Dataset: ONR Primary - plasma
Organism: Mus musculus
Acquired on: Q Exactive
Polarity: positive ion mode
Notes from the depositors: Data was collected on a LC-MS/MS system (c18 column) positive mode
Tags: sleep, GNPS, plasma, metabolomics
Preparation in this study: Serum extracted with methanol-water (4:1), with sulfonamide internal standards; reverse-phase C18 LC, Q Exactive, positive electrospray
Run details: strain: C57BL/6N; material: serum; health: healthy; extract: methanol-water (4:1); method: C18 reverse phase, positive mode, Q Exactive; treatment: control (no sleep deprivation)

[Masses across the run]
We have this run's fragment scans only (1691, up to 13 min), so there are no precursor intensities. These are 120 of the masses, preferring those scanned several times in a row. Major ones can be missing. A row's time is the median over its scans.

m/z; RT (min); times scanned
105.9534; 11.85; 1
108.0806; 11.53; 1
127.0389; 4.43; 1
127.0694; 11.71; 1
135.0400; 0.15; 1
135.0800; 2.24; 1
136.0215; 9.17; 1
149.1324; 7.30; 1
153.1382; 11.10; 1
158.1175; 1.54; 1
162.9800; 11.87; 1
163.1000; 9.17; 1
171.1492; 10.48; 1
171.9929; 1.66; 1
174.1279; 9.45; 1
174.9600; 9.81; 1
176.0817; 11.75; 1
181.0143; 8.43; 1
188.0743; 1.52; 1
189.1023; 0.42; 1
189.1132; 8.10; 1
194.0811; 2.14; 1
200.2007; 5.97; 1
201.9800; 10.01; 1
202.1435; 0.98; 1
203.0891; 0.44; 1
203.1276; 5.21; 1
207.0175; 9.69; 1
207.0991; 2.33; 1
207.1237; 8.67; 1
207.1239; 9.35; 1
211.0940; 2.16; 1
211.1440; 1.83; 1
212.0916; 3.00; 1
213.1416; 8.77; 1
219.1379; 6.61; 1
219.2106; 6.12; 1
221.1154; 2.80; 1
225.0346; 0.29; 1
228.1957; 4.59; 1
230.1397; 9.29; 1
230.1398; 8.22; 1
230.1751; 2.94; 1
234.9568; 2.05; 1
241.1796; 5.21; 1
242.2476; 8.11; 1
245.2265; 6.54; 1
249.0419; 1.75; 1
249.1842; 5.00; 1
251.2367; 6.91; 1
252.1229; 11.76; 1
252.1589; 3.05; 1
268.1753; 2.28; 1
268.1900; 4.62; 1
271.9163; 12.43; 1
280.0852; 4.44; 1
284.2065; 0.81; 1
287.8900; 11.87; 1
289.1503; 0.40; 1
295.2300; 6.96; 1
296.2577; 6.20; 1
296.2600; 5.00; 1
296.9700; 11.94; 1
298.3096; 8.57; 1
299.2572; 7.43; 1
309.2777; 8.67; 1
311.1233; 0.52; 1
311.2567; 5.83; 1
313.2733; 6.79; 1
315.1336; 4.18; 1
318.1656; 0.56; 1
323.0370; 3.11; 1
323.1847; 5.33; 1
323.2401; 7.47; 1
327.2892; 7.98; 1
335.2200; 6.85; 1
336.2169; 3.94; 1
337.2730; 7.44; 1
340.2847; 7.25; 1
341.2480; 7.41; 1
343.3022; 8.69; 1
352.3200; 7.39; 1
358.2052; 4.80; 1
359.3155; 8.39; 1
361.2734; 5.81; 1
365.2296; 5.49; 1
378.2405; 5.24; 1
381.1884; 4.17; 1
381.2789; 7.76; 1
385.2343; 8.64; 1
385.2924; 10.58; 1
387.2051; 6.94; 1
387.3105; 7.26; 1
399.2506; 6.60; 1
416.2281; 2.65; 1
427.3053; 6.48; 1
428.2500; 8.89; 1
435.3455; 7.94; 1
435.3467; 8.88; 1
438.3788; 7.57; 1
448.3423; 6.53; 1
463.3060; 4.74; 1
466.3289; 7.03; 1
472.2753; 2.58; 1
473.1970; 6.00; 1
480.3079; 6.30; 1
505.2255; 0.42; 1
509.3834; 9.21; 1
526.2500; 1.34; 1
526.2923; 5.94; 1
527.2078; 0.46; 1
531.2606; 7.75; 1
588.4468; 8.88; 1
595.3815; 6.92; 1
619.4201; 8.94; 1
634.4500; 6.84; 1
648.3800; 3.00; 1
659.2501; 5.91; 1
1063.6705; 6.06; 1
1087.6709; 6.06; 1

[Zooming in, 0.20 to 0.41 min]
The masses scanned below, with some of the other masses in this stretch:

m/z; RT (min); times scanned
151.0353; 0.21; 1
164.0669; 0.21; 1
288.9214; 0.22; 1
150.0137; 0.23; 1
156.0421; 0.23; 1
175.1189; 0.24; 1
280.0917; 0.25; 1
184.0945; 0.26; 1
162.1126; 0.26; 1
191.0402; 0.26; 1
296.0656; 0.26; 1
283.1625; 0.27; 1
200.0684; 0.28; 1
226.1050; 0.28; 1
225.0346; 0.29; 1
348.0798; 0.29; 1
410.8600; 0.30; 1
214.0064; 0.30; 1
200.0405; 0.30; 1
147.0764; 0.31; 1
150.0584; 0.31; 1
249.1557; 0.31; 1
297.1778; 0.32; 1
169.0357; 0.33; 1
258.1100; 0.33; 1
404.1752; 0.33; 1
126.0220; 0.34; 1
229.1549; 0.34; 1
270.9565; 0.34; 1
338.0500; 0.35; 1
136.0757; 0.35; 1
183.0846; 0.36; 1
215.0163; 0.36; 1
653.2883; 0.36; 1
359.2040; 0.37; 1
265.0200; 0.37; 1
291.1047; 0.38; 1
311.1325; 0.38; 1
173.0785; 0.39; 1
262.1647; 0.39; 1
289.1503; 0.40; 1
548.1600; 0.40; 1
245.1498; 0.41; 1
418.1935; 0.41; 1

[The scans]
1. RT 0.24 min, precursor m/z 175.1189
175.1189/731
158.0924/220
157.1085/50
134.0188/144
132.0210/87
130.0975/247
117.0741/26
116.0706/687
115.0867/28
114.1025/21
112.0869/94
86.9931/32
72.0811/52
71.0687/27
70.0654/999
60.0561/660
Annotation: Arginine, C6H14N4O2, [M+H]+, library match (level 2). SMILES N=C(N)NCCCC(N)C(=O)O.
Annotated peaks:
  70.0654 C4H8N+
  72.0811 C4H10N+
  112.0869 C5H10N3+
  114.1025 C5H12N3+
  115.0867 C5H11N2O+
  116.0706 C5H10NO2+ (piece *CCCC(N)C(=O)O)
  130.0975 C5H12N3O+
  157.1085 C6H13N4O+
  158.0924 C6H12N3O2+
  175.1189 precursor

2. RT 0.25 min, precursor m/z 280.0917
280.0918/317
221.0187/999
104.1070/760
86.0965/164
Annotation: Best structure, with high confidence: Glycero-3-phosphocholine, C[N+](C)(C)CCOP(=O)([O-])OCC(O)CO (C8H20NO6P, [M+Na]+). Estimated probability 0.98.
Candidates for C8H20NO6P [M+Na]+, with the chance of each:
  98% Glycero-3-phosphocholine, C[N+](C)(C)CCOP(=O)([O-])OCC(O)CO
  2% other
Annotated peaks:
  86.0965 C5H12N+
  104.1070 C5H14NO+ choline
  221.0187 C5H11NaO6P+ (piece *CCOP(=O)([O-])OCC(O)CO)
  280.0918 precursor

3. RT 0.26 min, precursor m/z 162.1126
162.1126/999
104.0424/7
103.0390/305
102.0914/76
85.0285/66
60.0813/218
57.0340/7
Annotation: Composition C7H16NO3+; not identified further. Estimated probability 1.00.
Annotated peaks:
  60.0813 C3H10N+
  85.0285 C4H5O2+
  102.0914 C5H12NO+
  103.0390 C4H7O3+
  162.1126 precursor

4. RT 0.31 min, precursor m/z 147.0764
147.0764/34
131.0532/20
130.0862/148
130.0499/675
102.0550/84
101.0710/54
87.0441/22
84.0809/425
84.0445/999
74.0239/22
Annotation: Level 2: Glutamine | C5H10N2O3 | [M+H]+ | O=C(O)C(N)CCC(N)=O.
Annotated peaks:
  84.0445 C4H6NO+
  101.0710 C4H9N2O+
  102.0550 C4H8NO2+
  130.0499 C5H8NO3+
  147.0764 precursor

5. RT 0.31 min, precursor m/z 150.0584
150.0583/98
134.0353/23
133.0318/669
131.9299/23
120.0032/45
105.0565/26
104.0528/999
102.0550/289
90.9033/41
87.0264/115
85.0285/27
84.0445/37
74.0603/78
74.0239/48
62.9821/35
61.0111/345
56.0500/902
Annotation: Putatively Methionine (C5H11NO2S, [M+H]+): O=C(O)C(N)CCSC.
Annotated peaks:
  56.0500 C3H6N+
  61.0111 C2H5S+
  74.0239 C2H4NO2+
  74.0603 C3H8NO+
  84.0445 C4H6NO+
  85.0285 C4H5O2+
  87.0264 C4H7S+
  102.0550 C4H8NO2+
  104.0528 C4H10NS+
  133.0318 C5H9O2S+
  150.0583 precursor

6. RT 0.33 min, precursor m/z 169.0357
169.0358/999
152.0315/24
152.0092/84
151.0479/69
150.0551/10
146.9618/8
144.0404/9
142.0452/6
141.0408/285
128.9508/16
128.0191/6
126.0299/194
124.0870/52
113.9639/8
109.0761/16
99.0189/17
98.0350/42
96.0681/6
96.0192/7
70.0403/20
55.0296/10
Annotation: C5H4N4O3, [M+H]+: Uric acid or an isomer (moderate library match). O=c1[nH]c(=O)c2[nH]c(=O)[nH]c2[nH]1.
Annotated peaks:
  96.0192 C3H2N3O+
  98.0350 C3H4N3O+
  99.0189 C3H3N2O2+
  126.0299 C4H4N3O2+
  141.0408 C4H5N4O2+
  169.0358 precursor

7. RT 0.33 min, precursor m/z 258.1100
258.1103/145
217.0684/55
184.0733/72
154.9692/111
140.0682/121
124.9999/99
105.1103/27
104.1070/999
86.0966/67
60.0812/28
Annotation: Glycero-3-phosphocholine, C8H21NO6P, [M]+, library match (level 2). SMILES C[N+](C)(C)CCOP(=O)(O)OCC(O)CO.
Annotated peaks:
  60.0812 C3H10N+
  86.0966 C5H12N+
  104.1070 C5H14NO+
  124.9999 C2H6O4P+
  184.0733 C5H15NO4P+
  258.1103 precursor

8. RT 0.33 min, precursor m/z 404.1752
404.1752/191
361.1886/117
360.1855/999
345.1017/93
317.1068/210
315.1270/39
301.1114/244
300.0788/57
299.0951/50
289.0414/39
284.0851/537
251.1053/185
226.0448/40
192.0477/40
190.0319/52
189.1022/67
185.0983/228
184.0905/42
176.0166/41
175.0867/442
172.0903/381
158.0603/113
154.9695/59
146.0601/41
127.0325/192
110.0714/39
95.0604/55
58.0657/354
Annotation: Precursor loses CO2 to 360.1855. Small ions: 95.0604 C5H7N2+, 58.0657 C3H8N+. Ranked ion formulas (unconfirmed): C19H26N5O3S+ 0.36.

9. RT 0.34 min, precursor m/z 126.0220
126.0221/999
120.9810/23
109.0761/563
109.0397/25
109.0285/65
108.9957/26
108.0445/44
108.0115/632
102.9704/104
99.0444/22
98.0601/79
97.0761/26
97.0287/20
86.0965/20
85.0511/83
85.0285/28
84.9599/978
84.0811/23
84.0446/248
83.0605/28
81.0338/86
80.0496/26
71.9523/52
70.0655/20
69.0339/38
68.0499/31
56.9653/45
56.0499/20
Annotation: Best structure, with high confidence: Taurine, NCCS(=O)(=O)O (C2H7NO3S, [M+H]+).

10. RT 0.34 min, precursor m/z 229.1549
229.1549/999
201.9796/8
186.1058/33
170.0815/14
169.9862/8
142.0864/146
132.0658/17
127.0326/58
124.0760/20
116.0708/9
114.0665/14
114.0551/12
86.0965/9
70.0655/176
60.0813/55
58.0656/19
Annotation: Composition C11H21N2O3+; not identified further. Estimated probability 0.99.
Annotated peaks:
  58.0656 C3H8N+
  60.0813 C3H10N+
  70.0655 C4H8N+
  86.0965 C5H12N+
  114.0551 C5H8NO2+
  116.0708 C5H10NO2+
  124.0760 C7H10NO+
  132.0658 C5H10NO3+
  142.0864 C7H12NO2+
  170.0815 C8H12NO3+
  229.1549 precursor

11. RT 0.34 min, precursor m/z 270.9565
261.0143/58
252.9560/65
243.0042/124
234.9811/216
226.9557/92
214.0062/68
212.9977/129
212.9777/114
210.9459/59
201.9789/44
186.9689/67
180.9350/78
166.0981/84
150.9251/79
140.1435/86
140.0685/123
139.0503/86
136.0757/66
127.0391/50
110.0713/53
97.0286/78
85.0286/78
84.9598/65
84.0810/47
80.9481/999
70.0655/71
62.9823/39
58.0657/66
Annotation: Precursor loses HCl to 234.9811. Small ions: 70.0655 C4H8N+, 58.0657 C3H8N+.

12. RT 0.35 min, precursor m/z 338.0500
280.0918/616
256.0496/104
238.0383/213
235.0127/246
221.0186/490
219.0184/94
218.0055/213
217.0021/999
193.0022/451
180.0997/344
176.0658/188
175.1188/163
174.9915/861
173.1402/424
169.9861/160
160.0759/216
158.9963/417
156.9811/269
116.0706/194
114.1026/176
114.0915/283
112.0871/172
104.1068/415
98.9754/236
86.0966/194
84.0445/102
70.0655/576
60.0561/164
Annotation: Small ions: 116.0706 C5H10NO2+, 114.1026 C5H12N3+, 114.0915 C6H12NO+, 112.0871 C5H10N3+, 104.1068 C5H14NO+, 86.0966 C5H12N+, 84.0445 C4H6NO+, 70.0655 C4H8N+.

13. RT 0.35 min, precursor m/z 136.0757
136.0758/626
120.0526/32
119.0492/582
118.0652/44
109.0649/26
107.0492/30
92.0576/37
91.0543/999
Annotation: Composition C8H10NO+; not identified further. Estimated probability 1.00.
Annotated peaks:
  91.0543 C7H7+
  118.0652 C8H8N+
  119.0492 C8H7O+
  136.0758 precursor

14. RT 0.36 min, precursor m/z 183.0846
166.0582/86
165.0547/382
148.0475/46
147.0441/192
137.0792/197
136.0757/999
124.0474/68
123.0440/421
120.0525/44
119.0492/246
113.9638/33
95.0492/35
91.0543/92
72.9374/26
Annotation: Likely Tyrosine, NC(Cc1ccc(O)cc1)C(=O)O (C9H11NO3, [M+H]+). Estimated probability 0.86. Likely class: Carboxylic acids and derivatives. What was isolated is the M+1 isotope of that ion.

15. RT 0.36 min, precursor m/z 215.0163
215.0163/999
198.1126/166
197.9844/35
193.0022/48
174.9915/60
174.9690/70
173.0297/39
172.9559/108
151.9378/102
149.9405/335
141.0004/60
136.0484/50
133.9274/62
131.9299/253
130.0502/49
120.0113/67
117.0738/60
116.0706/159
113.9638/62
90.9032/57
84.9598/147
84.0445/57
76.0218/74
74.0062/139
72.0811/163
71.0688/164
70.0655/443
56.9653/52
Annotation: No confident match or formula.

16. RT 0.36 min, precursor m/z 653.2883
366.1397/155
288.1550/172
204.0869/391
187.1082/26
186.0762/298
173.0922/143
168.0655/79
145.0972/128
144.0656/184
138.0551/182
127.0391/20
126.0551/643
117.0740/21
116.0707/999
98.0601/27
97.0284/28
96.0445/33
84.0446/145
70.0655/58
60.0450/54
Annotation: C26H45N4O15+; most likely C26H44N4O15 as [M+H]+. No structure assigned. Estimated probability 0.97. Likely class: Polypeptides.
Candidates for C26H44N4O15 [M+H]+, with the chance of each:
  18% CC(=O)NC1C(OC(C)C(N)C(=O)NC(C)C(=O)N2CCCC2C(=O)O)OC(CO)C(O)C1OC1OC(CO)C(O)C(O)C1O (in silico)
  82% other
Annotated peaks:
  60.0450 C2H6NO+
  70.0655 C4H8N+
  84.0446 C4H6NO+
  116.0707 C5H10NO2+
  126.0551 C6H8NO2+
  138.0551 C7H8NO2+
  144.0656 C6H10NO3+
  145.0972 C6H13N2O2+
  168.0655 C8H10NO3+
  173.0922 C7H13N2O3+
  186.0762 C8H12NO4+
  204.0869 C8H14NO5+
  288.1550 C12H22N3O5+
  366.1397 C14H24NO10+

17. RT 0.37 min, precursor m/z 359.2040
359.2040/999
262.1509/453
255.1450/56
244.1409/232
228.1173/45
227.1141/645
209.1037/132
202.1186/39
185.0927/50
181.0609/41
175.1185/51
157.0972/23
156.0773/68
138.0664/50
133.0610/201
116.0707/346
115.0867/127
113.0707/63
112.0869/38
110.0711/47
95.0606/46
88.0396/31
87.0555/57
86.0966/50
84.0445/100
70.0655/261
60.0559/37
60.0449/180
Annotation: C14H27N6O5+; most likely C14H26N6O5 as [M+H]+. No structure assigned. Estimated probability 0.99. Likely class: Polypeptides.
Candidates for C14H26N6O5 [M+H]+, with the chance of each:
  48% Ser-Arg-Pro, NC(N)=NCCCC(NC(=O)C(N)CO)C(=O)N1CCCC1C(=O)O
  52% other
Annotated peaks:
  60.0449 C2H6NO+
  70.0655 C4H8N+
  84.0445 C4H6NO+
  86.0966 C5H12N+
  87.0555 C3H7N2O+
  88.0396 C3H6NO2+
  95.0606 C5H7N2+
  110.0711 C5H8N3+
  112.0869 C5H10N3+
  113.0707 C5H9N2O+
  115.0867 C5H11N2O+
  116.0707 C5H10NO2+
  133.0610 C4H9N2O3+
  138.0664 C6H8N3O+
  156.0773 C6H10N3O2+
  175.1185 C6H15N4O2+
  181.0609 C8H9N2O3+
  185.0927 C8H13N2O3+
  202.1186 C8H16N3O3+
  209.1037 C9H13N4O2+
  227.1141 C9H15N4O3+
  244.1409 C9H18N5O3+
  255.1450 C11H19N4O3+
  262.1509 C9H20N5O4+
  359.2040 precursor

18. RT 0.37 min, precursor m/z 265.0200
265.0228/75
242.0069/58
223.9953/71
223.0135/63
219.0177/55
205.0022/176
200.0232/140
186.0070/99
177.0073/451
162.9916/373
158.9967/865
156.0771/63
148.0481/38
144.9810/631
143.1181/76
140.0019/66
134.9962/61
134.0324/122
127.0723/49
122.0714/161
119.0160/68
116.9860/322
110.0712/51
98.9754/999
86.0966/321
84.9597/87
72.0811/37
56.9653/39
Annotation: Likely calcium adduct ion: CaC5H14O8Na+. A better scan would help confirm this. Estimated probability 0.73.

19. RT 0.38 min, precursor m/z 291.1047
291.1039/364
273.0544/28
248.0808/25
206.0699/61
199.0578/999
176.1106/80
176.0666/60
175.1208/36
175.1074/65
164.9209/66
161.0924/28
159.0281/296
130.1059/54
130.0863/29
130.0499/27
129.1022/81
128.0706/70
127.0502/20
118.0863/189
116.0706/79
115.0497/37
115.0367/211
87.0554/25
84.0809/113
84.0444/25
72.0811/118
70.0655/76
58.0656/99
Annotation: Small ions: 129.1022 C6H13N2O+, 128.0706 C6H10NO2+, 118.0863 C5H12NO2+, 116.0706 C5H10NO2+, 84.0809 C5H10N+, 72.0811 C4H10N+, 70.0655 C4H8N+, 58.0656 C3H8N+.

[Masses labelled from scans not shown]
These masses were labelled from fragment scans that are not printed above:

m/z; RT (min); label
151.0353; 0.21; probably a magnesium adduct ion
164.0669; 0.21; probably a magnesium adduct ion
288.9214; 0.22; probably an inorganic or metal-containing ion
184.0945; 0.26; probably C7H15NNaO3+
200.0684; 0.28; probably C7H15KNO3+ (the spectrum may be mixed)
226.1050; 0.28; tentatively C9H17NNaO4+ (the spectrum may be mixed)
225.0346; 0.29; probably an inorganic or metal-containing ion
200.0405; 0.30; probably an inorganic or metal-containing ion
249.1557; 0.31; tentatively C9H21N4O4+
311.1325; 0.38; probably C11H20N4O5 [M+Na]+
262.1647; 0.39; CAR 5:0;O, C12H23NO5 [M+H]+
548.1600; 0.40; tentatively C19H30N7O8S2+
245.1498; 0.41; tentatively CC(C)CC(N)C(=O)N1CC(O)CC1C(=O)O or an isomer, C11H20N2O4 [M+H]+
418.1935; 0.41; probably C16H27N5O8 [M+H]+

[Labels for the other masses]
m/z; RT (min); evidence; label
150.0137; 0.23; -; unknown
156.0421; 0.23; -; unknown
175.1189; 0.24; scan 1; putatively Arginine, C6H14N4O2 [M+H]+
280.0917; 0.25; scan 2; Glycero-3-phosphocholine, C8H20NO6P [M+Na]+
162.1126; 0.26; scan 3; C7H16NO3+
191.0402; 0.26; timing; probably [M+2Na-H]+ of the molecule that gives 147.0764 (putatively Glutamine)
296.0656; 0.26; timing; probably [M+K]+ of the molecule that gives 280.0917 (Glycero-3-phosphocholine)
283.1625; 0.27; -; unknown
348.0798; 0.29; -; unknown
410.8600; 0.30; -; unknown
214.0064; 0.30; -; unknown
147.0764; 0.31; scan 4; putatively Glutamine, C5H10N2O3 [M+H]+
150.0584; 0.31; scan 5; putatively Methionine, C5H11NO2S [M+H]+
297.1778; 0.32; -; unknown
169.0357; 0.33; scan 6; tentatively Uric acid or an isomer, C5H4N4O3 [M+H]+
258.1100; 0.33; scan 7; putatively Glycero-3-phosphocholine, C8H21NO6P [M]+
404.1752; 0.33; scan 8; unknown
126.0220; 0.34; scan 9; likely Taurine, C2H7NO3S [M+H]+
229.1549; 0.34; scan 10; C11H21N2O3+
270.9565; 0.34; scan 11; unknown
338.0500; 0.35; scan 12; unknown
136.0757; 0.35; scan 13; C8H10NO+
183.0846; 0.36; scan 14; perhaps an isotope peak of C9H12NO3+
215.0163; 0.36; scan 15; unknown
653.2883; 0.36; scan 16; probably C26H44N4O15 [M+H]+
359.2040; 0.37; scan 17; probably C14H26N6O5 [M+H]+
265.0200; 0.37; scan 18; probably a calcium adduct ion
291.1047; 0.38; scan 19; unknown
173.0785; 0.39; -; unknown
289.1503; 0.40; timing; probably [M+H]+ of the molecule that gives 311.1325 (C11H20N4O5)

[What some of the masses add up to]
- At 0.25 min, 2 masses probably come from one molecule, Glycero-3-phosphocholine (C8H20NO6P): 280.0917 [M+Na]+ and 296.0656 [M+K]+.
- At 0.31 min, 2 masses probably come from one molecule, putatively Glutamine (C5H10N2O3): 147.0764 [M+H]+ and 191.0402 [M+2Na-H]+.
- At 0.38 min, 2 masses probably come from one molecule, C11H20N4O5: 311.1325 [M+Na]+ and 289.1503 [M+H]+.